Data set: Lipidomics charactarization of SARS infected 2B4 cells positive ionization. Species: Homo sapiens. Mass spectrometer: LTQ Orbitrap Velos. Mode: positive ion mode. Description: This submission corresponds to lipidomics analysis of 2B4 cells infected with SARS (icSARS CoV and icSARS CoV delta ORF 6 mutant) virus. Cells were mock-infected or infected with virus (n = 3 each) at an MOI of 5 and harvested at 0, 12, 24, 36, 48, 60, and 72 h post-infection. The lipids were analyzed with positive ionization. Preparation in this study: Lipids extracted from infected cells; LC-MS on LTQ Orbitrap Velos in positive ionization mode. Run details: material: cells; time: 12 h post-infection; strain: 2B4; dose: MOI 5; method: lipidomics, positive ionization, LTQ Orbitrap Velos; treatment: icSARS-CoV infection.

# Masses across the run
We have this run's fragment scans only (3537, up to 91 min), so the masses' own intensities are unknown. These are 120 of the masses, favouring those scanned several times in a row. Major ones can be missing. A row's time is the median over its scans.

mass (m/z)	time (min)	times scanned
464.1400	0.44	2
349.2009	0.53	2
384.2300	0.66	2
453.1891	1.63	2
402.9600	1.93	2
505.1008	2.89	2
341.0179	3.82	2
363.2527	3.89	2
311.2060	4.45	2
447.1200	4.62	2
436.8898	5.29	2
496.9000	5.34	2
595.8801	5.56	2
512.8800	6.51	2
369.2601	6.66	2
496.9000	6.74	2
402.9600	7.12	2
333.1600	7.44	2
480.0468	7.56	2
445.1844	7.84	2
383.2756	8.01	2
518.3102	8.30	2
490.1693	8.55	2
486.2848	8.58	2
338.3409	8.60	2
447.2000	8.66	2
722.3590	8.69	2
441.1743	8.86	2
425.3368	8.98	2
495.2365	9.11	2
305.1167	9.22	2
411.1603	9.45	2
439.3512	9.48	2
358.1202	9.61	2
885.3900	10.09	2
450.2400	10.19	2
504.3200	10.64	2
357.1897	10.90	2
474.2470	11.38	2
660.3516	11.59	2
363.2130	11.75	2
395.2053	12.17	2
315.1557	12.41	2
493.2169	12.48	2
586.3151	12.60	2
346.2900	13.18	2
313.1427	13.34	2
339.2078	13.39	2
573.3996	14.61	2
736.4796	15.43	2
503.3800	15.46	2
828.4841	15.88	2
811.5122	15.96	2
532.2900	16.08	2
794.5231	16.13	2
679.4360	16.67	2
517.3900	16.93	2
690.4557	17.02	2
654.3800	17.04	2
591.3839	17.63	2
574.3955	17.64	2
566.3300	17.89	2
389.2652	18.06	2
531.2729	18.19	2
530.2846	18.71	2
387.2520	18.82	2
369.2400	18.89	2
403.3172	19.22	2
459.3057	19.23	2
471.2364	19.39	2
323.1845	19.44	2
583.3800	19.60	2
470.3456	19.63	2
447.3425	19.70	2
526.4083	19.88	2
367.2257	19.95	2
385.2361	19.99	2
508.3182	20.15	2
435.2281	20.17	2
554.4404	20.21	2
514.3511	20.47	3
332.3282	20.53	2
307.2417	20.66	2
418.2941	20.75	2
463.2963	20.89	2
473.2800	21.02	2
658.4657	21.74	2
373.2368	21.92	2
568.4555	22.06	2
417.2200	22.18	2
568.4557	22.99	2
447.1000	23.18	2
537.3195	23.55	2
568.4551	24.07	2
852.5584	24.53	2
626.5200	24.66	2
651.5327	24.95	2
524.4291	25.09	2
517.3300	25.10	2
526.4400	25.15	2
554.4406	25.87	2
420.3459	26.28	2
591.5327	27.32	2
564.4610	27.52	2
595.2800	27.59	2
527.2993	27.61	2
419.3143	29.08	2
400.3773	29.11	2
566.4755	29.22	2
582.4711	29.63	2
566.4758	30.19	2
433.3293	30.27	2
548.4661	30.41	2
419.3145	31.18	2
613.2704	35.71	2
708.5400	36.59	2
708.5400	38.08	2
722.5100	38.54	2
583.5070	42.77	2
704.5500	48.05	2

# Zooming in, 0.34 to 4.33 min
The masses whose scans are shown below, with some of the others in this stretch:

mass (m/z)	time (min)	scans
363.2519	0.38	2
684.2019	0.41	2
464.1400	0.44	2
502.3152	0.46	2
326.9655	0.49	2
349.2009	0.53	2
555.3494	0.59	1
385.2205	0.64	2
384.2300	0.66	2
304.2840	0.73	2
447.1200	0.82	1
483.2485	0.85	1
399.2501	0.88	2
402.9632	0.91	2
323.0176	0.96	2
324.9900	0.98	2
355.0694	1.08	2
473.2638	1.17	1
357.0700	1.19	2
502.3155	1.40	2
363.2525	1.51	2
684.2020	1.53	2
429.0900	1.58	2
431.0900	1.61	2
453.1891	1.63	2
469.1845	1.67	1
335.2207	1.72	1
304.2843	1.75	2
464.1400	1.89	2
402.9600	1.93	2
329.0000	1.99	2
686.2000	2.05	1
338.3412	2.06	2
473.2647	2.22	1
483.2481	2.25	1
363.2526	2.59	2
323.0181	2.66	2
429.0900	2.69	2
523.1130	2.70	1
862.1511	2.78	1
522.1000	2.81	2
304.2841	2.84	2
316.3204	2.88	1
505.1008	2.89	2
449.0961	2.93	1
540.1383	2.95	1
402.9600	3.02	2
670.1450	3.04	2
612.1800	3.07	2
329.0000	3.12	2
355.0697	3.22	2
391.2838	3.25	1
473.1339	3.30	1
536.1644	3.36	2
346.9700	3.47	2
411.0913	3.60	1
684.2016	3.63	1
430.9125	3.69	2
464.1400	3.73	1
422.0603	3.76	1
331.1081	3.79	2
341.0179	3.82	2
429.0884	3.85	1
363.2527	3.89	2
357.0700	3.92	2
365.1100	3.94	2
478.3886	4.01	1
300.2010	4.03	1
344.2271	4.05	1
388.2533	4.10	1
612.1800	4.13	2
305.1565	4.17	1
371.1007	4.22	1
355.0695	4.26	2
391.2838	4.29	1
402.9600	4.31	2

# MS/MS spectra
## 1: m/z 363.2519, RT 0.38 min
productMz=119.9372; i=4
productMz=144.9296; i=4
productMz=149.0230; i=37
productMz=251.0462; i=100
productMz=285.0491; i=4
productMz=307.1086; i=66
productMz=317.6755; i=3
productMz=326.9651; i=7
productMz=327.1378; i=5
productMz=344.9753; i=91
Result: Ion formula probably C22H35O4+. Some main peaks are unassigned, so the spectrum may be mixed.

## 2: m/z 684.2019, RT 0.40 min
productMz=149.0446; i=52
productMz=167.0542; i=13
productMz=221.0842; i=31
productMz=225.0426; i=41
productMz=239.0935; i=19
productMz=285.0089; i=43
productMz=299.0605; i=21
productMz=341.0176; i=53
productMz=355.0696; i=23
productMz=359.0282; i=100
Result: Likely siloxane background ion. (p = 0.95)

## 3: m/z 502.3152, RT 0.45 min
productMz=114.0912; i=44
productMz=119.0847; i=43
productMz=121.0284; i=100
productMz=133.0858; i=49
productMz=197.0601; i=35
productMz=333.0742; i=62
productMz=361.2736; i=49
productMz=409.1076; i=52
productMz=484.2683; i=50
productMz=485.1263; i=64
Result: Ion formula probably C29H44NO6+.

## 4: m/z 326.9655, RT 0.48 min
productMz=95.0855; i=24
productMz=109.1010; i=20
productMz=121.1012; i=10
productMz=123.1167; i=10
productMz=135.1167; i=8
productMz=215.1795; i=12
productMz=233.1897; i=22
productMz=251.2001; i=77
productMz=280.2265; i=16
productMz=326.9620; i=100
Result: By mass alone: 123.1167 C9H15+, 121.1012 C9H13+, 109.1010 C8H13+, 95.0855 C7H11+. Formula: undetermined. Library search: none.

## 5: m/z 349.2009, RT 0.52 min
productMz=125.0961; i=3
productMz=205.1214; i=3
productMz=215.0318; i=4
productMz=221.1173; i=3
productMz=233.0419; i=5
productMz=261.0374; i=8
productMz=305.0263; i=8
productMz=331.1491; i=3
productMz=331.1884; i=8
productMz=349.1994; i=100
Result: Ion formula probably C20H29O5+. (p = 0.88).
Peaks:
125.0961 = C8H13O+
205.1214 = C13H17O2+
221.1173 = C13H17O3+
331.1884 = C20H27O4+
349.1994 = C20H29O5+ (precursor)

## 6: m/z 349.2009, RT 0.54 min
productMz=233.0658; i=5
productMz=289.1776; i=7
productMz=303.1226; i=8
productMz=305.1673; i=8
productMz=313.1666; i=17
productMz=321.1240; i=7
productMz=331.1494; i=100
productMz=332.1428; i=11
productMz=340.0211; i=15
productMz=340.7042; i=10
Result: Ion formula probably C20H29O5+. A better scan would help confirm this. Some main peaks are unassigned, so the spectrum may be mixed.

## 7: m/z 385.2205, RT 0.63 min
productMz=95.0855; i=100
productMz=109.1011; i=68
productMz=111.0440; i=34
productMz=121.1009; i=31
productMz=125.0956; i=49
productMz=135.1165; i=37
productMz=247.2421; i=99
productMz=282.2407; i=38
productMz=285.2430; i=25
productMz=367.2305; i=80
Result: By mass alone: 135.1165 C10H15+, 121.1009 C9H13+, 109.1011 C8H13+, 95.0855 C7H11+. Formula: undetermined. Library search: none.

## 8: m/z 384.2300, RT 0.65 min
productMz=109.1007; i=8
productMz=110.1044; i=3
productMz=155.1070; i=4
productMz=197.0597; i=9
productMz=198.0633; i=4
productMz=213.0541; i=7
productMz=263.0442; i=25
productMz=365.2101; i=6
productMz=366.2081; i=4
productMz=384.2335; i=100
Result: By mass alone: 155.1070 C9H15O2+, 109.1007 C8H13+. Formula: undetermined. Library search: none.

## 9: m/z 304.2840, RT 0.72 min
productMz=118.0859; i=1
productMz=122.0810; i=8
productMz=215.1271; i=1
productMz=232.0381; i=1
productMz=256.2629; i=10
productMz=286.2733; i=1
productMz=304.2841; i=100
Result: [M+H]+ of C17H37NO3; a weak lead is N,N-bis(2-hydroxyethyl)tridecan-1-amine oxide, CCCCCCCCCCCCC[N+]([O-])(CCO)CCO or something close to it. (p = 0.52). Class: Organonitrogen compounds.
Ranked candidates for C17H37NO3 [M+H]+:
N,N-bis(2-hydroxyethyl)tridecan-1-amine oxide, CCCCCCCCCCCCC[N+]([O-])(CCO)CCO (0.39)
none of these (0.61)
Peaks:
118.0859 = C5H12NO2+
122.0810 = C4H12NO3+
256.2629 = C16H34NO+
286.2733 = C17H36NO2+
304.2841 = C17H38NO3+ (precursor)

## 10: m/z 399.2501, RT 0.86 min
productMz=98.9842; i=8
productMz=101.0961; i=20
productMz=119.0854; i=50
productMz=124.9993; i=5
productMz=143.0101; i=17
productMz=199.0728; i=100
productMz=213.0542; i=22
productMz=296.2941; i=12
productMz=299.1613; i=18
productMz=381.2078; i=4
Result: [M+H]+ of C18H39O7P; best candidate, uncertain: Tri(butoxyethyl)phosphate, CCCCOCCOP(=O)(OCCOCCCC)OCCOCCCC. (p = 0.62).
Ranked candidates for C18H39O7P [M+H]+:
Tri(butoxyethyl)phosphate, CCCCOCCOP(=O)(OCCOCCCC)OCCOCCCC (0.62)
tris[1-(2-methylpropoxy)ethyl] phosphate, CC(C)COC(C)OP(=O)(OC(C)OCC(C)C)OC(C)OCC(C)C (0.05)
tris[2-(2-methylpropoxy)ethyl] phosphate, CC(C)COCCOP(=O)(OCCOCC(C)C)OCCOCC(C)C (0.03)
none of these (0.30)
Peaks:
98.9842 = H4O4P+
101.0961 = C6H13O+
119.0854 = C9H11+
124.9993 = C2H6O4P+
143.0101 = C2H8O5P+
199.0728 = C6H16O5P+
299.1613 = C12H28O6P+

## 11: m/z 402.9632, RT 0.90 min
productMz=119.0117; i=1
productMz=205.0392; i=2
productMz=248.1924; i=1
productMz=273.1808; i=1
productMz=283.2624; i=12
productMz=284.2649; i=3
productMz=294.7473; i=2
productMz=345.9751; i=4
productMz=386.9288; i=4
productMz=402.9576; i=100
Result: Likely inorganic or metal-containing ion. A better scan would help confirm this. (p = 0.76)

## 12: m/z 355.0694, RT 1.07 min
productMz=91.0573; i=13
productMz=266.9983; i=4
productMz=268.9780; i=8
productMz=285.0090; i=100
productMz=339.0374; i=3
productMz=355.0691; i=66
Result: Likely siloxane background ion. (p = 0.95)

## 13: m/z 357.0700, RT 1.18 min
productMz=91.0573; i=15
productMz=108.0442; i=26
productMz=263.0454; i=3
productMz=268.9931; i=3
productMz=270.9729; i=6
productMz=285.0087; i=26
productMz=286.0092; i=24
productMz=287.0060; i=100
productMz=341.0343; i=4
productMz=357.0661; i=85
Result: Ranked ion formulas (unconfirmed): C18H14FN2O3S+ 0.16. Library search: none.

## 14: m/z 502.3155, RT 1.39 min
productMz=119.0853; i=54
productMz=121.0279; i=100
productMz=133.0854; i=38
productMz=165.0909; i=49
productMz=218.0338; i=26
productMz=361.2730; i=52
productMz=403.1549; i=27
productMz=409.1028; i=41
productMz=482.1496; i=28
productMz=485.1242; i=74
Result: Ion formula probably C29H44NO6+. A better scan would help confirm this.

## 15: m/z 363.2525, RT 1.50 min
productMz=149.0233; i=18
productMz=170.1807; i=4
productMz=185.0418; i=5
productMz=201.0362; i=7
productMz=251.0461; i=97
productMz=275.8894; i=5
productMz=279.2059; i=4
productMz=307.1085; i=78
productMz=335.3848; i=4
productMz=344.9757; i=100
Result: Ion formula probably C22H35O4+. Some main peaks are unassigned, so the spectrum may be mixed.

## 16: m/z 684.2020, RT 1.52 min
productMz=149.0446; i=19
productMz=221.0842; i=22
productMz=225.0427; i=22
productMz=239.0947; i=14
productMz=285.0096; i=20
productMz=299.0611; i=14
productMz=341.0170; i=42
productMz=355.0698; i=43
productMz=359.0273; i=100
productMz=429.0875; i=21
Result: Likely siloxane background ion. (p = 0.95)

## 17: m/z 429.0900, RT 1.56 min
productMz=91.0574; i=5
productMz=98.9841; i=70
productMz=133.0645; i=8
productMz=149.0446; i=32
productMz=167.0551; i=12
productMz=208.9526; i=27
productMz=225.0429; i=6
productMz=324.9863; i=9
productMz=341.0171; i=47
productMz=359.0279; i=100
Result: Likely siloxane background ion. (p = 0.95)

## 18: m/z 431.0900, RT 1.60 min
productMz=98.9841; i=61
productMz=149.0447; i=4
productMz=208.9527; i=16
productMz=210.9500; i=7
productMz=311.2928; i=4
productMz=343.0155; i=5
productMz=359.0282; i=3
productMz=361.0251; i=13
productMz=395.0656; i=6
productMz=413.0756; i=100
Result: Ranked ion formulas (unconfirmed): C18H20N2NaO7S+ 0.09. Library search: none.

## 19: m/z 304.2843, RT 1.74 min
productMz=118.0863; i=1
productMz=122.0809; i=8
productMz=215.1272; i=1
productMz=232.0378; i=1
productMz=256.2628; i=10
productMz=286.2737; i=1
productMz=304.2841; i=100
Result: [M+H]+ of C17H37NO3; a weak lead is N,N-bis(2-hydroxyethyl)tridecan-1-amine oxide, CCCCCCCCCCCCC[N+]([O-])(CCO)CCO or something close to it. (p = 0.52). Class: Organonitrogen compounds.
Ranked candidates for C17H37NO3 [M+H]+:
N,N-bis(2-hydroxyethyl)tridecan-1-amine oxide, CCCCCCCCCCCCC[N+]([O-])(CCO)CCO (0.39)
none of these (0.61)
Peaks:
118.0863 = C5H12NO2+
122.0809 = C4H12NO3+
256.2628 = C16H34NO+
286.2737 = C17H36NO2+
304.2841 = C17H38NO3+ (precursor)

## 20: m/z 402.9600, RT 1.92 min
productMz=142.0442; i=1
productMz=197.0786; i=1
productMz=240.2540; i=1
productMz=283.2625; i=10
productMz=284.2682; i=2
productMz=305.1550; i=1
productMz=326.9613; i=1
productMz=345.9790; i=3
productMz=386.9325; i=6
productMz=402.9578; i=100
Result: Likely inorganic or metal-containing ion. A better scan would help confirm this. (p = 0.74)

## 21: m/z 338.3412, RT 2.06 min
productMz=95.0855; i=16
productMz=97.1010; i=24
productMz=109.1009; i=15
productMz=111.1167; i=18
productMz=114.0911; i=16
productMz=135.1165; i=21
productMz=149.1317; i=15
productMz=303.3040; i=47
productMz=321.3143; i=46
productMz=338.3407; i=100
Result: Likely formula C22H43NO ([M+H]+, ion C22H44NO+). (p = 0.96). Class: Fatty Acyls.
Peaks:
95.0855 = C7H11+
97.1010 = C7H13+
109.1009 = C8H13+
111.1167 = C8H15+
114.0911 = C6H12NO+
135.1165 = C10H15+
149.1317 = C11H17+
303.3040 = C22H39+
321.3143 = C22H41O+
338.3407 = C22H44NO+ (precursor)

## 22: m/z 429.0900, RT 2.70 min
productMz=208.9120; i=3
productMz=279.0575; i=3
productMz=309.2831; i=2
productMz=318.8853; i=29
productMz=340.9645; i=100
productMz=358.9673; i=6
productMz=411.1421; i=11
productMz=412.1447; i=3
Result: Likely siloxane background ion. A better scan would help confirm this. (p = 0.93)

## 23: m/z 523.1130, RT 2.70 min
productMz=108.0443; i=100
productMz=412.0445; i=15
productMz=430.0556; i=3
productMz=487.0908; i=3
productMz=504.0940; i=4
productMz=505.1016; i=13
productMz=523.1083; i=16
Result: Neutral losses: H2O to 505.1016. Ranked ion formulas (unconfirmed): C29H19N2O8+ 0.27. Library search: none.

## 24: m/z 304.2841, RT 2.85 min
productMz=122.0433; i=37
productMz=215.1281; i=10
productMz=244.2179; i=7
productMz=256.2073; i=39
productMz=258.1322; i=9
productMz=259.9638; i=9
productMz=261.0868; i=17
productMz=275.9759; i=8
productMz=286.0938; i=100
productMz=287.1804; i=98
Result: The ion is C17H38NO3+. A better scan would help confirm this. Some main peaks are unassigned, so the spectrum may be mixed.

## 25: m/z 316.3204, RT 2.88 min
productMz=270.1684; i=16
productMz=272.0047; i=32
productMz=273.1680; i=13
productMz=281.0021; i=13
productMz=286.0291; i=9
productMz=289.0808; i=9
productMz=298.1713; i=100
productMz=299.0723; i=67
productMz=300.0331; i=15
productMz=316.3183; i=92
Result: Ion formula probably C19H42NO2+. Some main peaks are unassigned, so the spectrum may be mixed.

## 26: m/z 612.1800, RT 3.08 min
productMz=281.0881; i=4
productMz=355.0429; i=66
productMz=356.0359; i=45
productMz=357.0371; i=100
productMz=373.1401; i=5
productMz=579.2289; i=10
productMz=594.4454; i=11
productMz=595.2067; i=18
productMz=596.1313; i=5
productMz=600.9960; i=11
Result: Likely siloxane background ion. A better scan would help confirm this. (p = 0.81)

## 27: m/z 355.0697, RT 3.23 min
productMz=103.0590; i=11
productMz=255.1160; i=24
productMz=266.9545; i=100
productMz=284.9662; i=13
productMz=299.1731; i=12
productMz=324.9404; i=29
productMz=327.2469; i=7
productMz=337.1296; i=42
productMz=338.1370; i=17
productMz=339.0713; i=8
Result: Likely siloxane background ion. A better scan would help confirm this. (p = 0.93)

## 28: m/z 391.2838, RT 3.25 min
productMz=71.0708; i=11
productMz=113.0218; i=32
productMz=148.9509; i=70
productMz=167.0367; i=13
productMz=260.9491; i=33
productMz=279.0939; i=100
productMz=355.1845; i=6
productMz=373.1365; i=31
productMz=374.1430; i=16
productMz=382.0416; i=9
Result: Ion formula probably C24H39O4+. Some main peaks are unassigned, so the spectrum may be mixed.

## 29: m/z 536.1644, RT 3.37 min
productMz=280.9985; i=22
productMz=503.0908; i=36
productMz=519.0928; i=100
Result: Likely siloxane background ion. A better scan would help confirm this. (p = 0.93)

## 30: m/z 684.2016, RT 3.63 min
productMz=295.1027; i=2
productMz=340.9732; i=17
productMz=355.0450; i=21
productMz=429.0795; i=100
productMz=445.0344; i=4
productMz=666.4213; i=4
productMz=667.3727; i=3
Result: Likely siloxane background ion. A better scan would help confirm this. (p = 0.93)

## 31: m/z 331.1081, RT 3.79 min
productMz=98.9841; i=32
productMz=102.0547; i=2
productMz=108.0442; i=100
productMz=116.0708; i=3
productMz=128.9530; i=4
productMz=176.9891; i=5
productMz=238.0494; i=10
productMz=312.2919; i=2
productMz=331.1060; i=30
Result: Likely formula C20H14N2O3 ([M+H]+, ion C20H15N2O3+). (p = 0.91).
Peaks:
108.0442 = C6H6NO+
238.0494 = C14H8NO3+
331.1060 = C20H15N2O3+ (precursor)

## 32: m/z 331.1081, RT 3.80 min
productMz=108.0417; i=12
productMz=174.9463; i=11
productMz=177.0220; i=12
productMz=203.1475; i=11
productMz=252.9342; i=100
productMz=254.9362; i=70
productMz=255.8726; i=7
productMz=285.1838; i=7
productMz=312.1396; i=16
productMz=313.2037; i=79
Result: Ion formula probably C20H15N2O3+. A better scan would help confirm this. Some main peaks are unassigned, so the spectrum may be mixed.

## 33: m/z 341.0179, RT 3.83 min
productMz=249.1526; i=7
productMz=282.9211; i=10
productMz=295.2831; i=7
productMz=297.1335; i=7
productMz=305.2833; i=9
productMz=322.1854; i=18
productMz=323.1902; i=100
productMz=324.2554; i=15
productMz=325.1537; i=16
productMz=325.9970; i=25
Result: Likely inorganic or metal-containing ion. A better scan would help confirm this. (p = 0.78)

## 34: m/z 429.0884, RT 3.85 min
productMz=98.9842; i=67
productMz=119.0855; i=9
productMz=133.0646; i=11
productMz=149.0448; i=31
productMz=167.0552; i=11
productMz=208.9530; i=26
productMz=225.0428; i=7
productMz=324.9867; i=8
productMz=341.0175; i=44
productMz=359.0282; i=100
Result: Likely siloxane background ion. (p = 0.95)

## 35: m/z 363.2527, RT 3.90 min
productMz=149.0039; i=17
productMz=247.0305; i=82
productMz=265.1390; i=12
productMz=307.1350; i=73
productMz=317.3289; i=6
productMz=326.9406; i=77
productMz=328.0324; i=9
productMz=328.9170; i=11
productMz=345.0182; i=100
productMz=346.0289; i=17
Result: Ion formula probably C22H35O4+. A better scan would help confirm this. Some main peaks are unassigned, so the spectrum may be mixed.

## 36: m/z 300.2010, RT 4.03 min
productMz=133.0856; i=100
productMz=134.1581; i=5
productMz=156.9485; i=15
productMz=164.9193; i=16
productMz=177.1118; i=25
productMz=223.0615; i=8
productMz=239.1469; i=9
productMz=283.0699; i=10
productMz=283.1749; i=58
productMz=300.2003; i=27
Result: [M+NH4]+ of C12H26O7; best candidate, uncertain: Hexaethylene glycol, OCCOCCOCCOCCOCCOCCO. A better scan would help confirm this. (p = 0.57).
Ranked candidates for C12H26O7 [M+NH4]+:
Hexaethylene glycol, OCCOCCOCCOCCOCCOCCO (0.57)
none of these (0.43)
Peaks:
133.0856 = C6H13O3+
239.1469 = C10H23O6+
283.1749 = C12H27O7+
300.2003 = C12H30NO7+ (precursor)

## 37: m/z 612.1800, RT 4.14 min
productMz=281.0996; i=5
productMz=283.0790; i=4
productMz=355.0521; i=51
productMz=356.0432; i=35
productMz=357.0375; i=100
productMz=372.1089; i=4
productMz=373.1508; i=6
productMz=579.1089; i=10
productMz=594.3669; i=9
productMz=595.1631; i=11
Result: Likely siloxane background ion. A better scan would help confirm this. (p = 0.93)

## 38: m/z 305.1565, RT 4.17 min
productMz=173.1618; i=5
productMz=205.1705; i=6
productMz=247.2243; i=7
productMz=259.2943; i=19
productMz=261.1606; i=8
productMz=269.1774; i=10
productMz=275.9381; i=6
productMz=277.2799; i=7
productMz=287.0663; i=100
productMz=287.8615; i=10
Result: Ion formula probably C12H26NaO7+. Another ion of the same compound would help confirm this. Some main peaks are unassigned, so the spectrum may be mixed.

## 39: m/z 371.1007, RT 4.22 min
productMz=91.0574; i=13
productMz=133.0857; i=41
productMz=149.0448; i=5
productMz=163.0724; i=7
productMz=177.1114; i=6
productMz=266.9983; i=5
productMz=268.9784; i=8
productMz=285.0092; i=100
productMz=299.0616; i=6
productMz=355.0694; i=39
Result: Likely siloxane background ion. A better scan would help confirm this. (p = 0.93)

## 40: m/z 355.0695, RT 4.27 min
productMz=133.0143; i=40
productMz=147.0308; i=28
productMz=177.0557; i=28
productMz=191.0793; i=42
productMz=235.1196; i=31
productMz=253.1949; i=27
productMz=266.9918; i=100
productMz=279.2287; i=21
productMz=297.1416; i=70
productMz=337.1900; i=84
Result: Likely siloxane background ion. A better scan would help confirm this. (p = 0.93)

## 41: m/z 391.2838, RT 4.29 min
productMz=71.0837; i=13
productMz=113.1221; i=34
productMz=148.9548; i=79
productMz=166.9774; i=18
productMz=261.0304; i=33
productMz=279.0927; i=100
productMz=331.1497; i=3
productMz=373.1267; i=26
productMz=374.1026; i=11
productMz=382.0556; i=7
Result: Ion formula probably C24H39O4+. A better scan would help confirm this. Some main peaks are unassigned, so the spectrum may be mixed.

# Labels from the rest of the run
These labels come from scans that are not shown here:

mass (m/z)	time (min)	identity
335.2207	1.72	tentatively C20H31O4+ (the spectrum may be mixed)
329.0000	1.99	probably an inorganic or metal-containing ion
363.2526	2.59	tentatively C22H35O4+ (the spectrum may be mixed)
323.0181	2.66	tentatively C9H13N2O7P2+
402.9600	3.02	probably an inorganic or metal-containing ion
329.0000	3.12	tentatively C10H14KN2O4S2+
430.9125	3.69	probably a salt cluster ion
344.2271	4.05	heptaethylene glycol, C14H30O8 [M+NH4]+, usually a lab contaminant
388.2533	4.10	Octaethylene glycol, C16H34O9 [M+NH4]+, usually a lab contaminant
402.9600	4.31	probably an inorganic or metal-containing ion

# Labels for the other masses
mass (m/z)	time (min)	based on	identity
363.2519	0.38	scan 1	tentatively C22H35O4+ (the spectrum may be mixed)
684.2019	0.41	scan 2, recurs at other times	probably a siloxane background ion (perhaps background, or a peak's tail)
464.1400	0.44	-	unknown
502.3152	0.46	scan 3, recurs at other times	tentatively C29H44NO6+ (perhaps background, or a peak's tail)
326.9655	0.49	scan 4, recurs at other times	unknown (perhaps background, or a peak's tail)
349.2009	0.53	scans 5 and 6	tentatively C20H29O5+
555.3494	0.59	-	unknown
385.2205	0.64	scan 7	unknown
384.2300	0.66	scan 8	unknown
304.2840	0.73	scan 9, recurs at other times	tentatively N,N-bis(2-hydroxyethyl)tridecan-1-amine oxide or an isomer, C17H37NO3 [M+H]+, usually a lab contaminant (perhaps background, or a peak's tail)
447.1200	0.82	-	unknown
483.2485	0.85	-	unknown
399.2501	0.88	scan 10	tentatively Tri(butoxyethyl)phosphate, C18H39O7P [M+H]+, usually a lab contaminant
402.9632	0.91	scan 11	probably an inorganic or metal-containing ion
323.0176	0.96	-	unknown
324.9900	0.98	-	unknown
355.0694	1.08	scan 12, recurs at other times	probably a siloxane background ion (perhaps background, or a peak's tail)
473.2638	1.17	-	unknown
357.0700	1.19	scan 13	unknown
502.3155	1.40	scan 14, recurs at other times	tentatively C29H44NO6+ (perhaps background, or a peak's tail)
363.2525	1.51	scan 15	tentatively C22H35O4+ (the spectrum may be mixed)
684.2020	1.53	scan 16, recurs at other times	probably a siloxane background ion (perhaps background, or a peak's tail)
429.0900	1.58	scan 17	probably a siloxane background ion
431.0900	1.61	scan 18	unknown
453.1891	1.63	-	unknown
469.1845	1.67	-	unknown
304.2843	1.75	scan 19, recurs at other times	tentatively N,N-bis(2-hydroxyethyl)tridecan-1-amine oxide or an isomer, C17H37NO3 [M+H]+, usually a lab contaminant (perhaps background, or a peak's tail)
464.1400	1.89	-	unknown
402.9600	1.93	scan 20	probably an inorganic or metal-containing ion
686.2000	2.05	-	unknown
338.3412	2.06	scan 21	probably C22H43NO [M+H]+
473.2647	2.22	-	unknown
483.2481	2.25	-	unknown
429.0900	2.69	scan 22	probably a siloxane background ion
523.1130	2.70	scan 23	unknown
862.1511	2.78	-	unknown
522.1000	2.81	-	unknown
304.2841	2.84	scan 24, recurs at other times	probably C17H38NO3+ (the spectrum may be mixed) (perhaps background, or a peak's tail)
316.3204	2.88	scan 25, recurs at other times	tentatively C19H42NO2+ (the spectrum may be mixed) (perhaps background, or a peak's tail)
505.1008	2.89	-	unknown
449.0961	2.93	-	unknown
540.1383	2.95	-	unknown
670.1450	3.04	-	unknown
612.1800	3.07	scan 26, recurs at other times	probably a siloxane background ion (perhaps background, or a peak's tail)
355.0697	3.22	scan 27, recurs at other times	probably a siloxane background ion (perhaps background, or a peak's tail)
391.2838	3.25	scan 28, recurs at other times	tentatively C24H39O4+ (the spectrum may be mixed) (perhaps background, or a peak's tail)
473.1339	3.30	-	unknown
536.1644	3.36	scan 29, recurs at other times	probably a siloxane background ion (perhaps background, or a peak's tail)
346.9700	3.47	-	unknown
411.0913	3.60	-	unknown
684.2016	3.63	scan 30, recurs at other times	probably a siloxane background ion (perhaps background, or a peak's tail)
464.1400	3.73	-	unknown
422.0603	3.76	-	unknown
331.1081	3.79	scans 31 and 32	probably C20H14N2O3 [M+H]+
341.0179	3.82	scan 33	probably an inorganic or metal-containing ion
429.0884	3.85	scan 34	probably a siloxane background ion
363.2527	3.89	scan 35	tentatively C22H35O4+ (the spectrum may be mixed)
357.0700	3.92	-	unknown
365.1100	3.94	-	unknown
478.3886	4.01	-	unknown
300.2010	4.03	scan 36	tentatively Hexaethylene glycol, C12H26O7 [M+NH4]+, usually a lab contaminant
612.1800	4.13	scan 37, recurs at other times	probably a siloxane background ion (perhaps background, or a peak's tail)
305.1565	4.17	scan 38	tentatively C12H26NaO7+ (the spectrum may be mixed)
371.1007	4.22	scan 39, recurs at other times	probably a siloxane background ion (perhaps background, or a peak's tail)
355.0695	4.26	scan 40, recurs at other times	probably a siloxane background ion (perhaps background, or a peak's tail)
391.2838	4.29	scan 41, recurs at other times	tentatively C24H39O4+ (the spectrum may be mixed) (perhaps background, or a peak's tail)